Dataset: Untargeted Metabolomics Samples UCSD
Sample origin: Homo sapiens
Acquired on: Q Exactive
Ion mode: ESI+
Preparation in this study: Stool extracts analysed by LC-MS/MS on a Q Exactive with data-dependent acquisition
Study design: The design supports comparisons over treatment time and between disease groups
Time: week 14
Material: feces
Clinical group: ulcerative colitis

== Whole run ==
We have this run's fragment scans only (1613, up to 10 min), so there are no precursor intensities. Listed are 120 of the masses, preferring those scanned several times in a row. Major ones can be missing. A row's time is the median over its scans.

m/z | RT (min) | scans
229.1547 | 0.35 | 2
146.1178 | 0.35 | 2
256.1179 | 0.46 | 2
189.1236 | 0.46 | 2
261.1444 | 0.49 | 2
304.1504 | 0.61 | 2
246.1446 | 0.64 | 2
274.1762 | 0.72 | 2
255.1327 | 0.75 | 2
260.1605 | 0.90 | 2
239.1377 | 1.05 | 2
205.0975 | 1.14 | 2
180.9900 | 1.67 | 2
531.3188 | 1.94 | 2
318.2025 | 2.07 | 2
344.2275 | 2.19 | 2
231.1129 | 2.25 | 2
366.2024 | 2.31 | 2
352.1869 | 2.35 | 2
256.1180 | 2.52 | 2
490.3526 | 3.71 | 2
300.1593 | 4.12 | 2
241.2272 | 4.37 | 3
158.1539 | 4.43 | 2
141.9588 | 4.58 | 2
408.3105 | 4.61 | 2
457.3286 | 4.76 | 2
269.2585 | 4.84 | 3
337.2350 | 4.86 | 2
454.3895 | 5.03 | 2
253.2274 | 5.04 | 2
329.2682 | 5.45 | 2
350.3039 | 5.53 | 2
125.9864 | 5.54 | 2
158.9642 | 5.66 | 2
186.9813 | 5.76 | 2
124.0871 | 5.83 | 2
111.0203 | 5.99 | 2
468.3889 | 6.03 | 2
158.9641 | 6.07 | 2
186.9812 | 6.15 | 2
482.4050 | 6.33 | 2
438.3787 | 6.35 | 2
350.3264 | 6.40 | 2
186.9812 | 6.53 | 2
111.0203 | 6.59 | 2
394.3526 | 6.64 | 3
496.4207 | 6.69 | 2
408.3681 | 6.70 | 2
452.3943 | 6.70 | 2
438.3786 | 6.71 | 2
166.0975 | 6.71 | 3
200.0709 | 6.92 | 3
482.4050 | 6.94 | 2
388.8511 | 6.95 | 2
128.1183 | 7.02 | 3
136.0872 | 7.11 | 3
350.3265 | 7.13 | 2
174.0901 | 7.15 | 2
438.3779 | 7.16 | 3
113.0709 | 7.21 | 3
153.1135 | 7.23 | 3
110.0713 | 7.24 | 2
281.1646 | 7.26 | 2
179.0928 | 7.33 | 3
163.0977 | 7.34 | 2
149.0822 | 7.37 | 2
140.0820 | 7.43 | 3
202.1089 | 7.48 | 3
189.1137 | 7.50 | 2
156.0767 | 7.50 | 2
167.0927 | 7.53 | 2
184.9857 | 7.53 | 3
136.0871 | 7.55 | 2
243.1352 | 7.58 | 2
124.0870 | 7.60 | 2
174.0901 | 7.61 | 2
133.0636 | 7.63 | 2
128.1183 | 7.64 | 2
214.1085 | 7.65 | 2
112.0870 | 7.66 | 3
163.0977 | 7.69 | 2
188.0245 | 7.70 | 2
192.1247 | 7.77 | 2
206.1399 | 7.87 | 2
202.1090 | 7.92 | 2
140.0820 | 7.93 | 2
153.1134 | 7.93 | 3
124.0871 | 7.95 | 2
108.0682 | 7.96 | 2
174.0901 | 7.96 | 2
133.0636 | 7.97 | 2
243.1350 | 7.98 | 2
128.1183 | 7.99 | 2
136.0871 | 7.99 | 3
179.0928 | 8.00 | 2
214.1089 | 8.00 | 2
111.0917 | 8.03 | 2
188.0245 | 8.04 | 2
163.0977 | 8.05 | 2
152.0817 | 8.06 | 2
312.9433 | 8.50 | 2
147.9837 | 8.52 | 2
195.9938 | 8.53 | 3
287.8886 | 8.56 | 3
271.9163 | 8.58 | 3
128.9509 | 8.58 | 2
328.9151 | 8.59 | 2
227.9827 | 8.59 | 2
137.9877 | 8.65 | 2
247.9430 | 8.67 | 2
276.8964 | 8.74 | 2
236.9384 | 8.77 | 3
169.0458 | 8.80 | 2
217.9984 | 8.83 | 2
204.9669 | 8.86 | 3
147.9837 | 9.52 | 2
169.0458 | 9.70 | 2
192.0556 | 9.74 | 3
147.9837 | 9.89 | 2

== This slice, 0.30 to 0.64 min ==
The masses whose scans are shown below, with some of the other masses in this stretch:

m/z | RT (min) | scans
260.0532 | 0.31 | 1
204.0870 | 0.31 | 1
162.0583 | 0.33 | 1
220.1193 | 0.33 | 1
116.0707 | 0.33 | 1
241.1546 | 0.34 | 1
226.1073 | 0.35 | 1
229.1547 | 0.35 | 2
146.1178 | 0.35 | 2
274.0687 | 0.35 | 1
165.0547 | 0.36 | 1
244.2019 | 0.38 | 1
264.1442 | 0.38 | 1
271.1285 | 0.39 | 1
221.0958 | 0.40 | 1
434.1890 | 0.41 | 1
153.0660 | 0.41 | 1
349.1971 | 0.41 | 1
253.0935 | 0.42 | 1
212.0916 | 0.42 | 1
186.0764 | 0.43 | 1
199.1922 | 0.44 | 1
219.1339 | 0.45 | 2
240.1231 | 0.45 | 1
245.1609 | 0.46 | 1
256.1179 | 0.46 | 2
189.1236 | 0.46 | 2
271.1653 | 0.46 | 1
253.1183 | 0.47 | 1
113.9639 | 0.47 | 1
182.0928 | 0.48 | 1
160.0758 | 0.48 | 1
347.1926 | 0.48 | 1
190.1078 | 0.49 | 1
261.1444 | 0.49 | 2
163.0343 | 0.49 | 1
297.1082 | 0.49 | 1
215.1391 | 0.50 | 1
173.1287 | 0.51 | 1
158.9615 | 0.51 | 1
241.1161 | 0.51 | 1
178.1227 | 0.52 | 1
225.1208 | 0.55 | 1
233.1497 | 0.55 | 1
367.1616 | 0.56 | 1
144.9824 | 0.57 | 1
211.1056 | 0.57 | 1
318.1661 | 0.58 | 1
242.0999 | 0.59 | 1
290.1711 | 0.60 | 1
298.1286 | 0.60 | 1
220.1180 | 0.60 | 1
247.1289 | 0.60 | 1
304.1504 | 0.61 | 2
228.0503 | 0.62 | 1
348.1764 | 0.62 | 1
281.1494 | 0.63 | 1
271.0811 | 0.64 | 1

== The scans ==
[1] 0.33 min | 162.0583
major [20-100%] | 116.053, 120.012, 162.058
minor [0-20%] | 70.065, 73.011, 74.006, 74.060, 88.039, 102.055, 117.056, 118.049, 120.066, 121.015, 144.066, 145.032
Tentatively S-allyl-L-cysteine, C=CCSCC(N)C(=O)O (C6H11NO2S, [M+H]+). Class: Carboxylic acids and derivatives.
Possible structures for C6H11NO2S [M+H]+ (probability): S-allyl-L-cysteine, C=CCSCC(N)C(=O)O (58%); 6-methylthiomorpholine-3-carboxylic acid, CC1CNC(C(=O)O)CS1 (5%); 5-methylthiomorpholine-3-carboxylic acid, CC1CSCC(C(=O)O)N1 (3%); none of these (34%)
Peak formulas, by exact mass: m/z 73.011 C3H5S+; m/z 74.006 C2H4NS+; m/z 116.053 C5H10NS+; m/z 120.012 C3H6NO2S+; m/z 145.032 C6H9O2S+; m/z 162.058 precursor

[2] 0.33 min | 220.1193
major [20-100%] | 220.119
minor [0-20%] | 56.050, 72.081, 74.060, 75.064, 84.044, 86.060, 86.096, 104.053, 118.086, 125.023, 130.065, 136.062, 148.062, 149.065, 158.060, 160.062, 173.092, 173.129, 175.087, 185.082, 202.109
Ion formula probably C10H14N5O+.
Peak formulas, by exact mass: m/z 56.050 C3H6N+; m/z 72.081 C4H10N+; m/z 74.060 C3H8NO+; m/z 84.044 C4H6NO+; m/z 86.060 C4H8NO+; m/z 136.062 C5H6N5+; m/z 148.062 C6H6N5+; m/z 160.062 C7H6N5+; m/z 185.082 C10H9N4+; m/z 202.109 C10H12N5+; m/z 220.119 precursor

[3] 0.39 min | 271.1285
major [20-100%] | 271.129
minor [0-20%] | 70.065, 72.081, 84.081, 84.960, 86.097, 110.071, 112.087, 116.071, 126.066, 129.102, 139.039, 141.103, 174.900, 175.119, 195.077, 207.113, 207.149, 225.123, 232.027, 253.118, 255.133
Ion formula probably C12H19N2O5+.
Peak formulas, by exact mass: m/z 70.065 C4H8N+; m/z 72.081 C4H10N+; m/z 84.081 C5H10N+; m/z 86.097 C5H12N+; m/z 116.071 C5H10NO2+; m/z 129.102 C6H13N2O+; m/z 139.039 C7H7O3+; m/z 141.103 C7H13N2O+; m/z 195.077 C9H11N2O3+; m/z 207.113 C11H15N2O2+; m/z 225.123 C11H17N2O3+; m/z 253.118 C12H17N2O4+; m/z 271.129 precursor

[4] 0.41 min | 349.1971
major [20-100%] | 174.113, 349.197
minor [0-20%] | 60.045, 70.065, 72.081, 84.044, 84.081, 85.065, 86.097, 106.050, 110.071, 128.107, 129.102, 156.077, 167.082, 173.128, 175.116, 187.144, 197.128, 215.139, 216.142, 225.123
C15H29N2O7+; most likely C15H28N2O7 as [M+H]+. No structure assigned.
Peak formulas, by exact mass: m/z 60.045 C2H6NO+; m/z 70.065 C4H8N+; m/z 72.081 C4H10N+; m/z 84.044 C4H6NO+; m/z 84.081 C5H10N+; m/z 85.065 C5H9O+; m/z 86.097 C5H12N+; m/z 106.050 C3H8NO3+; m/z 128.107 C7H14NO+; m/z 174.113 C8H16NO3+; m/z 197.128 C10H17N2O2+; m/z 215.139 C10H19N2O3+; m/z 349.197 precursor

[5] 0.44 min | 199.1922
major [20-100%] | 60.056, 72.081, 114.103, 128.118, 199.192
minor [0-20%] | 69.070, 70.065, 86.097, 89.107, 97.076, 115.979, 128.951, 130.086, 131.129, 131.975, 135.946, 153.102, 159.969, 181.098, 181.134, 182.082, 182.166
Tentatively 1-(4-aminobutyl)-2-(3-methylbut-2-enyl)guanidine, CC(C)=CCNC(=N)NCCCCN (C10H22N4, [M+H]+).
Possible structures for C10H22N4 [M+H]+ (probability): 1-(4-aminobutyl)-2-(3-methylbut-2-enyl)guanidine, CC(C)=CCNC(=N)NCCCCN (51%); C=CC(C)(C)NC(=N)NCCCCN (in silico) (4%); none of these (45%)
Peak formulas, by exact mass: m/z 69.070 C5H9+; m/z 70.065 C4H8N+; m/z 72.081 C4H10N+; m/z 86.097 C5H12N+; m/z 89.107 C4H13N2+; m/z 97.076 C5H9N2+; m/z 114.103 C5H12N3+; m/z 128.118 C6H14N3+; m/z 131.129 C5H15N4+; m/z 182.166 C10H20N3+; m/z 199.192 precursor

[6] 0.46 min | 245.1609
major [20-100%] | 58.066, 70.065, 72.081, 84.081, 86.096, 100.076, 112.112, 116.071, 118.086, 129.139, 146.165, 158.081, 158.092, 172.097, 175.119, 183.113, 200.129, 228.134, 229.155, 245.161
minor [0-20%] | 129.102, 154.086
C10H21N4O3+; most likely C10H20N4O3 as [M+H]+. No structure assigned. Class: Carboxylic acids and derivatives. This scan alone may not settle the call.
Peak formulas, by exact mass: m/z 58.066 C3H8N+; m/z 70.065 C4H8N+; m/z 72.081 C4H10N+; m/z 84.081 C5H10N+; m/z 86.096 C5H12N+; m/z 100.076 C5H10NO+; m/z 112.112 C7H14N+; m/z 116.071 C5H10NO2+; m/z 118.086 C5H12NO2+; m/z 129.102 C6H13N2O+; m/z 129.139 C7H17N2+; m/z 146.165 C7H20N3+; m/z 154.086 C8H12NO2+; m/z 158.081 C7H12NO3+; m/z 158.092 C6H12N3O2+; m/z 172.097 C8H14NO3+; m/z 175.119 C6H15N4O2+; m/z 183.113 C9H15N2O2+; m/z 228.134 C10H18N3O3+; m/z 245.161 precursor

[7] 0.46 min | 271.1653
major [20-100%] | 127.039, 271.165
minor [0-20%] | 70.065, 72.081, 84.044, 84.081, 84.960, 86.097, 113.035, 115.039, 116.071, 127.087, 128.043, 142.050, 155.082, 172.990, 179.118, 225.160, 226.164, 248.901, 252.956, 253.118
Ion formula probably C13H23N2O4+.
Peak formulas, by exact mass: m/z 70.065 C4H8N+; m/z 72.081 C4H10N+; m/z 86.097 C5H12N+; m/z 113.035 C4H5N2O2+; m/z 127.039 C6H7O3+; m/z 127.087 C6H11N2O+; m/z 142.050 C6H8NO3+; m/z 179.118 C10H15N2O+; m/z 225.160 C12H21N2O2+; m/z 271.165 precursor

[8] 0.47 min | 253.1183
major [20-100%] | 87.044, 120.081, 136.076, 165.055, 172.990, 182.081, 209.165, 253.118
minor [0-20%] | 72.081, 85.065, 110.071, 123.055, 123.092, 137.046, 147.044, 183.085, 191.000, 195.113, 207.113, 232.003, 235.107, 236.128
[M+H]+ of C12H16N2O4; a weak lead is H-Beta-Ala-Tyr-OH, NCCC(=O)NC(Cc1ccc(O)cc1)C(=O)O or something close to it.
Peak formulas, by exact mass: m/z 72.081 C4H10N+; m/z 85.065 C5H9O+; m/z 87.044 C4H7O2+; m/z 120.081 C8H10N+; m/z 123.055 C6H7N2O+; m/z 123.092 C7H11N2+; m/z 136.076 C8H10NO+; m/z 147.044 C9H7O2+; m/z 165.055 C9H9O3+; m/z 182.081 C9H12NO3+; m/z 195.113 C10H15N2O2+; m/z 207.113 C11H15N2O2+; m/z 235.107 C12H15N2O3+; m/z 253.118 precursor

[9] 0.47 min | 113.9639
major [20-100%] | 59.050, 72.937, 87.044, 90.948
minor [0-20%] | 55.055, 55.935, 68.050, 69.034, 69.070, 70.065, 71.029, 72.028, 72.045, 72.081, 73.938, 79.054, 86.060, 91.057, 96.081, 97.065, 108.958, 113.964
Probably not a sample metabolite as such: iron adduct ion, FeC2H4NO+.

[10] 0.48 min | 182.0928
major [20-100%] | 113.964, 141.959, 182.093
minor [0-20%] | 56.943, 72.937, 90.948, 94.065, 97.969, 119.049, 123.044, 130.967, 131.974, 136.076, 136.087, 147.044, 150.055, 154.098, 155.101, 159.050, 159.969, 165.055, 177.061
Ion formula probably C8H12N3O2+. This spectrum alone may not be enough to confirm it. Much of the strong signal is not assigned to this ion.

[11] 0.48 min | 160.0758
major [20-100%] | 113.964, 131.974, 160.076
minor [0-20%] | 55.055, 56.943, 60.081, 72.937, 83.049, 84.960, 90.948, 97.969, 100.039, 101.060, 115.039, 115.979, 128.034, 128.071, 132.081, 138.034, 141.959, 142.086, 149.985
Composition C10H10NO+; not identified further. This scan alone may not settle the call. Much of the strong signal is not assigned to this ion.

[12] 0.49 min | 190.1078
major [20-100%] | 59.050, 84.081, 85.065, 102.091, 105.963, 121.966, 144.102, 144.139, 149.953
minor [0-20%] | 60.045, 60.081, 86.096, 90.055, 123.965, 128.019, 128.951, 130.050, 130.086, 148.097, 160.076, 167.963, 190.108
Composition C8H16NO4+; not identified further. Class: Carboxylic acids and derivatives.
Peak formulas, by exact mass: m/z 59.050 C3H7O+; m/z 60.045 C2H6NO+; m/z 60.081 C3H10N+; m/z 84.081 C5H10N+; m/z 85.065 C5H9O+; m/z 86.096 C5H12N+; m/z 90.055 C3H8NO2+; m/z 102.091 C5H12NO+; m/z 130.050 C5H8NO3+; m/z 130.086 C6H12NO2+; m/z 144.102 C7H14NO2+; m/z 148.097 C6H14NO3+; m/z 190.108 precursor

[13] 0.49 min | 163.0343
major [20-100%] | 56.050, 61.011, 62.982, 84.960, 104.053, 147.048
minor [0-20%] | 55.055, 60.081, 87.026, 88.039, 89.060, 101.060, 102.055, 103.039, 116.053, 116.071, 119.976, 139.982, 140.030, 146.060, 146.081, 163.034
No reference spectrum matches. No confident formula. Small ions: 88.039 C3H6NO2+.

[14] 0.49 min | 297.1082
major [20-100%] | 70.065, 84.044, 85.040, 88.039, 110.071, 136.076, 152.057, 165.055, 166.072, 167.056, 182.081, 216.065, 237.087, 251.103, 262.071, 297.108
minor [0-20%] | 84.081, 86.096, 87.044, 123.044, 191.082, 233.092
[M+H]+ of C13H16N2O6; probably Aspartyltyrosine, NC(CC(=O)O)C(=O)NC(Cc1ccc(O)cc1)C(=O)O or a near isomer.
Peak formulas, by exact mass: m/z 70.065 C4H8N+; m/z 84.044 C4H6NO+; m/z 84.081 C5H10N+; m/z 85.040 C3H5N2O+; m/z 86.096 C5H12N+; m/z 87.044 C4H7O2+; m/z 88.039 C3H6NO2+; m/z 123.044 C7H7O2+; m/z 136.076 C8H10NO+; m/z 165.055 C9H9O3+; m/z 182.081 C9H12NO3+; m/z 191.082 C10H11N2O2+; m/z 216.065 C12H10NO3+; m/z 233.092 C12H13N2O3+; m/z 237.087 C11H13N2O4+; m/z 251.103 C12H15N2O4+; m/z 262.071 C13H12NO5+; m/z 297.108 precursor

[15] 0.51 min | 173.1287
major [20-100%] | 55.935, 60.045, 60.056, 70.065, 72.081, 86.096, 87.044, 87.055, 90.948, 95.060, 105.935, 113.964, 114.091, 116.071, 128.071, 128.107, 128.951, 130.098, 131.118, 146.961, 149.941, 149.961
C8H17N2O2+; most likely C8H16N2O2 as [M+H]+. No structure assigned. This scan alone may not settle the call.
Possible structures for C8H16N2O2 [M+H]+ (probability): N-(4-acetamidobutyl)acetamide, CC(=O)NCCCCNC(C)=O (13%); CC(=O)C(=O)NCCCCCN (in silico) (9%); none of these (78%)
Peak formulas, by exact mass: m/z 60.045 C2H6NO+; m/z 70.065 C4H8N+; m/z 72.081 C4H10N+; m/z 86.096 C5H12N+; m/z 87.044 C4H7O2+; m/z 87.055 C3H7N2O+; m/z 95.060 C5H7N2+; m/z 114.091 C6H12NO+; m/z 116.071 C5H10NO2+; m/z 128.071 C6H10NO2+; m/z 128.107 C7H14NO+; m/z 131.118 C6H15N2O+

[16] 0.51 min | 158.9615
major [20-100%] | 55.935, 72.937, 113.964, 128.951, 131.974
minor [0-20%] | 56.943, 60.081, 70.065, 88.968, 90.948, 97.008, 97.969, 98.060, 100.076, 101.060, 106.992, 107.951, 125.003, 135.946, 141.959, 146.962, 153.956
Likely salt cluster ion.

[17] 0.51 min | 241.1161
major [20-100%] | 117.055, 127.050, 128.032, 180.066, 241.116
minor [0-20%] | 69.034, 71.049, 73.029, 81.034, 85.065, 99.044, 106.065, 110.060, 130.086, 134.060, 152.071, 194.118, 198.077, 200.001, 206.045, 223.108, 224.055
C9H18N2NaO4+; most likely C9H18N2O4 as [M+Na]+. No structure assigned. This scan alone may not settle the call.
Peak formulas, by exact mass: m/z 69.034 C4H5O+; m/z 71.049 C4H7O+; m/z 73.029 C3H5O2+; m/z 81.034 C5H5O+; m/z 85.065 C5H9O+; m/z 99.044 C5H7O2+; m/z 106.065 C7H8N+; m/z 110.060 C6H8NO+; m/z 117.055 C5H9O3+; m/z 127.050 C5H7N2O2+; m/z 128.032 C3H7NNaO3+; m/z 130.086 C6H12NO2+; m/z 134.060 C8H8NO+; m/z 152.071 C8H10NO2+; m/z 241.116 precursor

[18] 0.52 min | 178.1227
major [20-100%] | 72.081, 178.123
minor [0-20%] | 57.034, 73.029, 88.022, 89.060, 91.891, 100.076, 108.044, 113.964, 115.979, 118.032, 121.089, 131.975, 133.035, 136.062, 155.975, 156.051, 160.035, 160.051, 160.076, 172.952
C11H16NO+; most likely C11H15NO as [M+H]+. No structure assigned.
Peak formulas, by exact mass: m/z 57.034 C3H5O+; m/z 72.081 C4H10N+; m/z 100.076 C5H10NO+; m/z 108.044 C6H6NO+; m/z 121.089 C8H11N+•; m/z 178.123 precursor

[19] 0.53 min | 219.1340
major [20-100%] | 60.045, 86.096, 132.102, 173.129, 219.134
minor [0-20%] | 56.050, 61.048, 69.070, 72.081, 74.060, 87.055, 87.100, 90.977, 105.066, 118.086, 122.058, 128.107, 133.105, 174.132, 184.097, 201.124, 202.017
Appears at about the same time as scan 17, and together they fit one molecule, C9H18N2O4, as [M+Na]+ there and [M+H]+ here. [M+H]+, C9H18N2O4, CC(C)CC(NC(=O)C(N)CO)C(=O)O, Serylleucine [level 2] Could also be Ser-Ile (CCC(C)C(NC(=O)C(N)CO)C(=O)O).
Peak formulas, by exact mass: m/z 60.045 C2H6NO+; m/z 69.070 C5H9+; m/z 72.081 C4H10N+; m/z 74.060 C3H8NO+; m/z 86.096 C5H12N+; m/z 87.055 C3H7N2O+; m/z 105.066 C3H9N2O2+; m/z 128.107 C7H14NO+; m/z 132.102 C6H14NO2+; m/z 173.129 C8H17N2O2+; m/z 201.124 C9H17N2O3+; m/z 219.134 precursor

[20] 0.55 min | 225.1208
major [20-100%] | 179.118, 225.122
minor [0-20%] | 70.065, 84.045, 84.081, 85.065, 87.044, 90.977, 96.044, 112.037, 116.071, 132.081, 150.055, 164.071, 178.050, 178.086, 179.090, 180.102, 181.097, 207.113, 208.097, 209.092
Composition C9H18N2NaO3+; not identified further. This ion alone may not settle the call.

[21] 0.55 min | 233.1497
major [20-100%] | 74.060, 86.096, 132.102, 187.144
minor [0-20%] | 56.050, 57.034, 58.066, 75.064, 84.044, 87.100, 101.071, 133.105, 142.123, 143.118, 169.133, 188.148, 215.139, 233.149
C10H21N2O4+; most likely C10H20N2O4 as [M+H]+. No structure assigned. Class: Carboxylic acids and derivatives.
Peak formulas, by exact mass: m/z 56.050 C3H6N+; m/z 74.060 C3H8NO+; m/z 86.096 C5H12N+; m/z 101.071 C4H9N2O+; m/z 132.102 C6H14NO2+; m/z 187.144 C9H19N2O2+; m/z 215.139 C10H19N2O3+; m/z 233.149 precursor

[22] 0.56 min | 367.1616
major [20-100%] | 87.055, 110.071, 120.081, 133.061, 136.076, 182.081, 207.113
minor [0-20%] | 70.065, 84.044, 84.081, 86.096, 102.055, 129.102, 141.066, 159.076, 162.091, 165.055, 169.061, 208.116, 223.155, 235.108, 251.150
[M+H]+ of C16H22N4O6; a weak lead is Ser-Phe-Asn, NC(=O)CC(NC(=O)C(Cc1ccccc1)NC(=O)C(N)CO)C(=O)O or something close to it.
Peak formulas, by exact mass: m/z 70.065 C4H8N+; m/z 84.044 C4H6NO+; m/z 84.081 C5H10N+; m/z 86.096 C5H12N+; m/z 87.055 C3H7N2O+; m/z 102.055 C4H8NO2+; m/z 110.071 C5H8N3+; m/z 120.081 C8H10N+; m/z 129.102 C6H13N2O+; m/z 133.061 C4H9N2O3+; m/z 136.076 C8H10NO+; m/z 141.066 C6H9N2O2+; m/z 159.076 C6H11N2O3+; m/z 162.091 C10H12NO+; m/z 165.055 C9H9O3+; m/z 169.061 C7H9N2O3+; m/z 182.081 C9H12NO3+; m/z 207.113 C11H15N2O2+; m/z 235.108 C12H15N2O3+

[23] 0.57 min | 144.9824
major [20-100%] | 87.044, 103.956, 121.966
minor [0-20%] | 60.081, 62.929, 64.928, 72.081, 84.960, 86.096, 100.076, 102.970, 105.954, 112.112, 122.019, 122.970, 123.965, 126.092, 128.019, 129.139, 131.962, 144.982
Likely inorganic or metal-containing ion.

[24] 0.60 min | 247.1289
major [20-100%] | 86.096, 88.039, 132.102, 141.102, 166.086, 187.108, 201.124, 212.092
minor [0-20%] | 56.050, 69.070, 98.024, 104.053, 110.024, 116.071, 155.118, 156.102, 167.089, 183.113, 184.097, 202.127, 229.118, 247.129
C10H19N2O5+; most likely C10H18N2O5 as [M+H]+. No structure assigned.
Peak formulas, by exact mass: m/z 56.050 C3H6N+; m/z 69.070 C5H9+; m/z 86.096 C5H12N+; m/z 88.039 C3H6NO2+; m/z 98.024 C4H4NO2+; m/z 110.024 C5H4NO2+; m/z 116.071 C5H10NO2+; m/z 132.102 C6H14NO2+; m/z 141.102 C7H13N2O+; m/z 155.118 C8H15N2O+; m/z 156.102 C8H14NO2+; m/z 166.086 C9H12NO2+; m/z 183.113 C9H15N2O2+; m/z 184.097 C9H14NO3+; m/z 187.108 C8H15N2O3+; m/z 201.124 C9H17N2O3+; m/z 212.092 C10H14NO4+; m/z 229.118 C10H17N2O4+; m/z 247.129 precursor

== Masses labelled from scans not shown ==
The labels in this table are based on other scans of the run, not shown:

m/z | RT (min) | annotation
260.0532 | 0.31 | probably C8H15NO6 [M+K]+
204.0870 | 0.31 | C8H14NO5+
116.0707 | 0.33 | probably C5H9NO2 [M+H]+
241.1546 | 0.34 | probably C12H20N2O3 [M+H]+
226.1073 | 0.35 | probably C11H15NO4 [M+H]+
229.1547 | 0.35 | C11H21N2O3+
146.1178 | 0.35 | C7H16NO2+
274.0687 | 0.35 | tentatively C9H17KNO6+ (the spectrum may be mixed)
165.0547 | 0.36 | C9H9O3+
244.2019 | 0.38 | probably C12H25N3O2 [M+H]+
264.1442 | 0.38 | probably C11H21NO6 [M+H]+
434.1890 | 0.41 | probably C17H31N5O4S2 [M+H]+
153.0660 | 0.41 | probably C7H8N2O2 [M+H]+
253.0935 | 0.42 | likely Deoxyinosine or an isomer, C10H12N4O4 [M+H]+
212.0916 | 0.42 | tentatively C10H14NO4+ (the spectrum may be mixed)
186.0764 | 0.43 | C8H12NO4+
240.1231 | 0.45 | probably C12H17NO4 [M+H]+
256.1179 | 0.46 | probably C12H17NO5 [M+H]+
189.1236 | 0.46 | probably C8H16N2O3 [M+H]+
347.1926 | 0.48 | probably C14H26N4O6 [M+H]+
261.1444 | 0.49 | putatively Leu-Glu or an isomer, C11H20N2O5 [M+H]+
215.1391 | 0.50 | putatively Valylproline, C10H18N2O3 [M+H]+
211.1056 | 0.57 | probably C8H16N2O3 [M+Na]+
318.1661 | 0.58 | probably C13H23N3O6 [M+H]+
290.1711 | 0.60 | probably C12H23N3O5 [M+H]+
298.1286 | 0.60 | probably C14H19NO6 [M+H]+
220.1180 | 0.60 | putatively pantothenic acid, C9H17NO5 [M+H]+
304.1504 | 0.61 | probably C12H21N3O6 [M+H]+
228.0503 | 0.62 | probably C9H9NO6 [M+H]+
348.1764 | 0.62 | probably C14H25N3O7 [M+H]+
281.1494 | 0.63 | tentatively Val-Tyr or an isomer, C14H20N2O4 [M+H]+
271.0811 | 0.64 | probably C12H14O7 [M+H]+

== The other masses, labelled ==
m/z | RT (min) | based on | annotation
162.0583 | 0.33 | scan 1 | tentatively S-allyl-L-cysteine, C6H11NO2S [M+H]+
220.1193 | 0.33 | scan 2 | tentatively C10H14N5O+
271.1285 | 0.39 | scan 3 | tentatively C12H19N2O5+
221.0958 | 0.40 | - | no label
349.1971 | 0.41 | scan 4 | probably C15H28N2O7 [M+H]+
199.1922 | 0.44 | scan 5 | tentatively 1-(4-aminobutyl)-2-(3-methylbut-2-enyl)guanidine, C10H22N4 [M+H]+
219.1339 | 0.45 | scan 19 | putatively Serylleucine or an isomer, C9H18N2O4 [M+H]+
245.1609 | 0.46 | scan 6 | probably C10H20N4O3 [M+H]+
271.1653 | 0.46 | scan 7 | tentatively C13H23N2O4+
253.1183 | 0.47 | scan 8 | tentatively H-Beta-Ala-Tyr-OH or an isomer, C12H16N2O4 [M+H]+
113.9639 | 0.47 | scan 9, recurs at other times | probably an iron adduct ion (perhaps background, or a peak's tail)
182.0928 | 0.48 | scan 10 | tentatively C8H12N3O2+ (the spectrum may be mixed)
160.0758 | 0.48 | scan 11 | probably C10H10NO+ (the spectrum may be mixed)
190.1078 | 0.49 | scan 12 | C8H16NO4+
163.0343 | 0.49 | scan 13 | no label
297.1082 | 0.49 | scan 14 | likely Aspartyltyrosine or an isomer, C13H16N2O6 [M+H]+
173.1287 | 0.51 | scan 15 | probably C8H16N2O2 [M+H]+
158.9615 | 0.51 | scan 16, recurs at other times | probably a salt cluster ion (perhaps background, or a peak's tail)
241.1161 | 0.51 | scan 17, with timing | probably [M+Na]+ of the molecule that gives 219.1339 (putatively Serylleucine or an isomer)
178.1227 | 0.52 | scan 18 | probably C11H15NO [M+H]+
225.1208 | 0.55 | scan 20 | probably C9H18N2NaO3+
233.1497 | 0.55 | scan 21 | probably C10H20N2O4 [M+H]+
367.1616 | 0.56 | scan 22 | tentatively Ser-Phe-Asn or an isomer, C16H22N4O6 [M+H]+
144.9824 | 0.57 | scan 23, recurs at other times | probably an inorganic or metal-containing ion (perhaps background, or a peak's tail)
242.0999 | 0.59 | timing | probably [M+Na]+ of the molecule that gives 220.1180 (putatively pantothenic acid)
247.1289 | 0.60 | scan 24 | probably C10H18N2O5 [M+H]+

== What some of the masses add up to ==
- At 0.45 min, 2 masses probably come from one molecule, putatively Serylleucine or an isomer (C9H18N2O4): 219.1339 [M+H]+ and 241.1161 [M+Na]+.
- At 0.60 min, 2 masses probably come from one molecule, putatively pantothenic acid (C9H17NO5): 220.1180 [M+H]+ and 242.0999 [M+Na]+.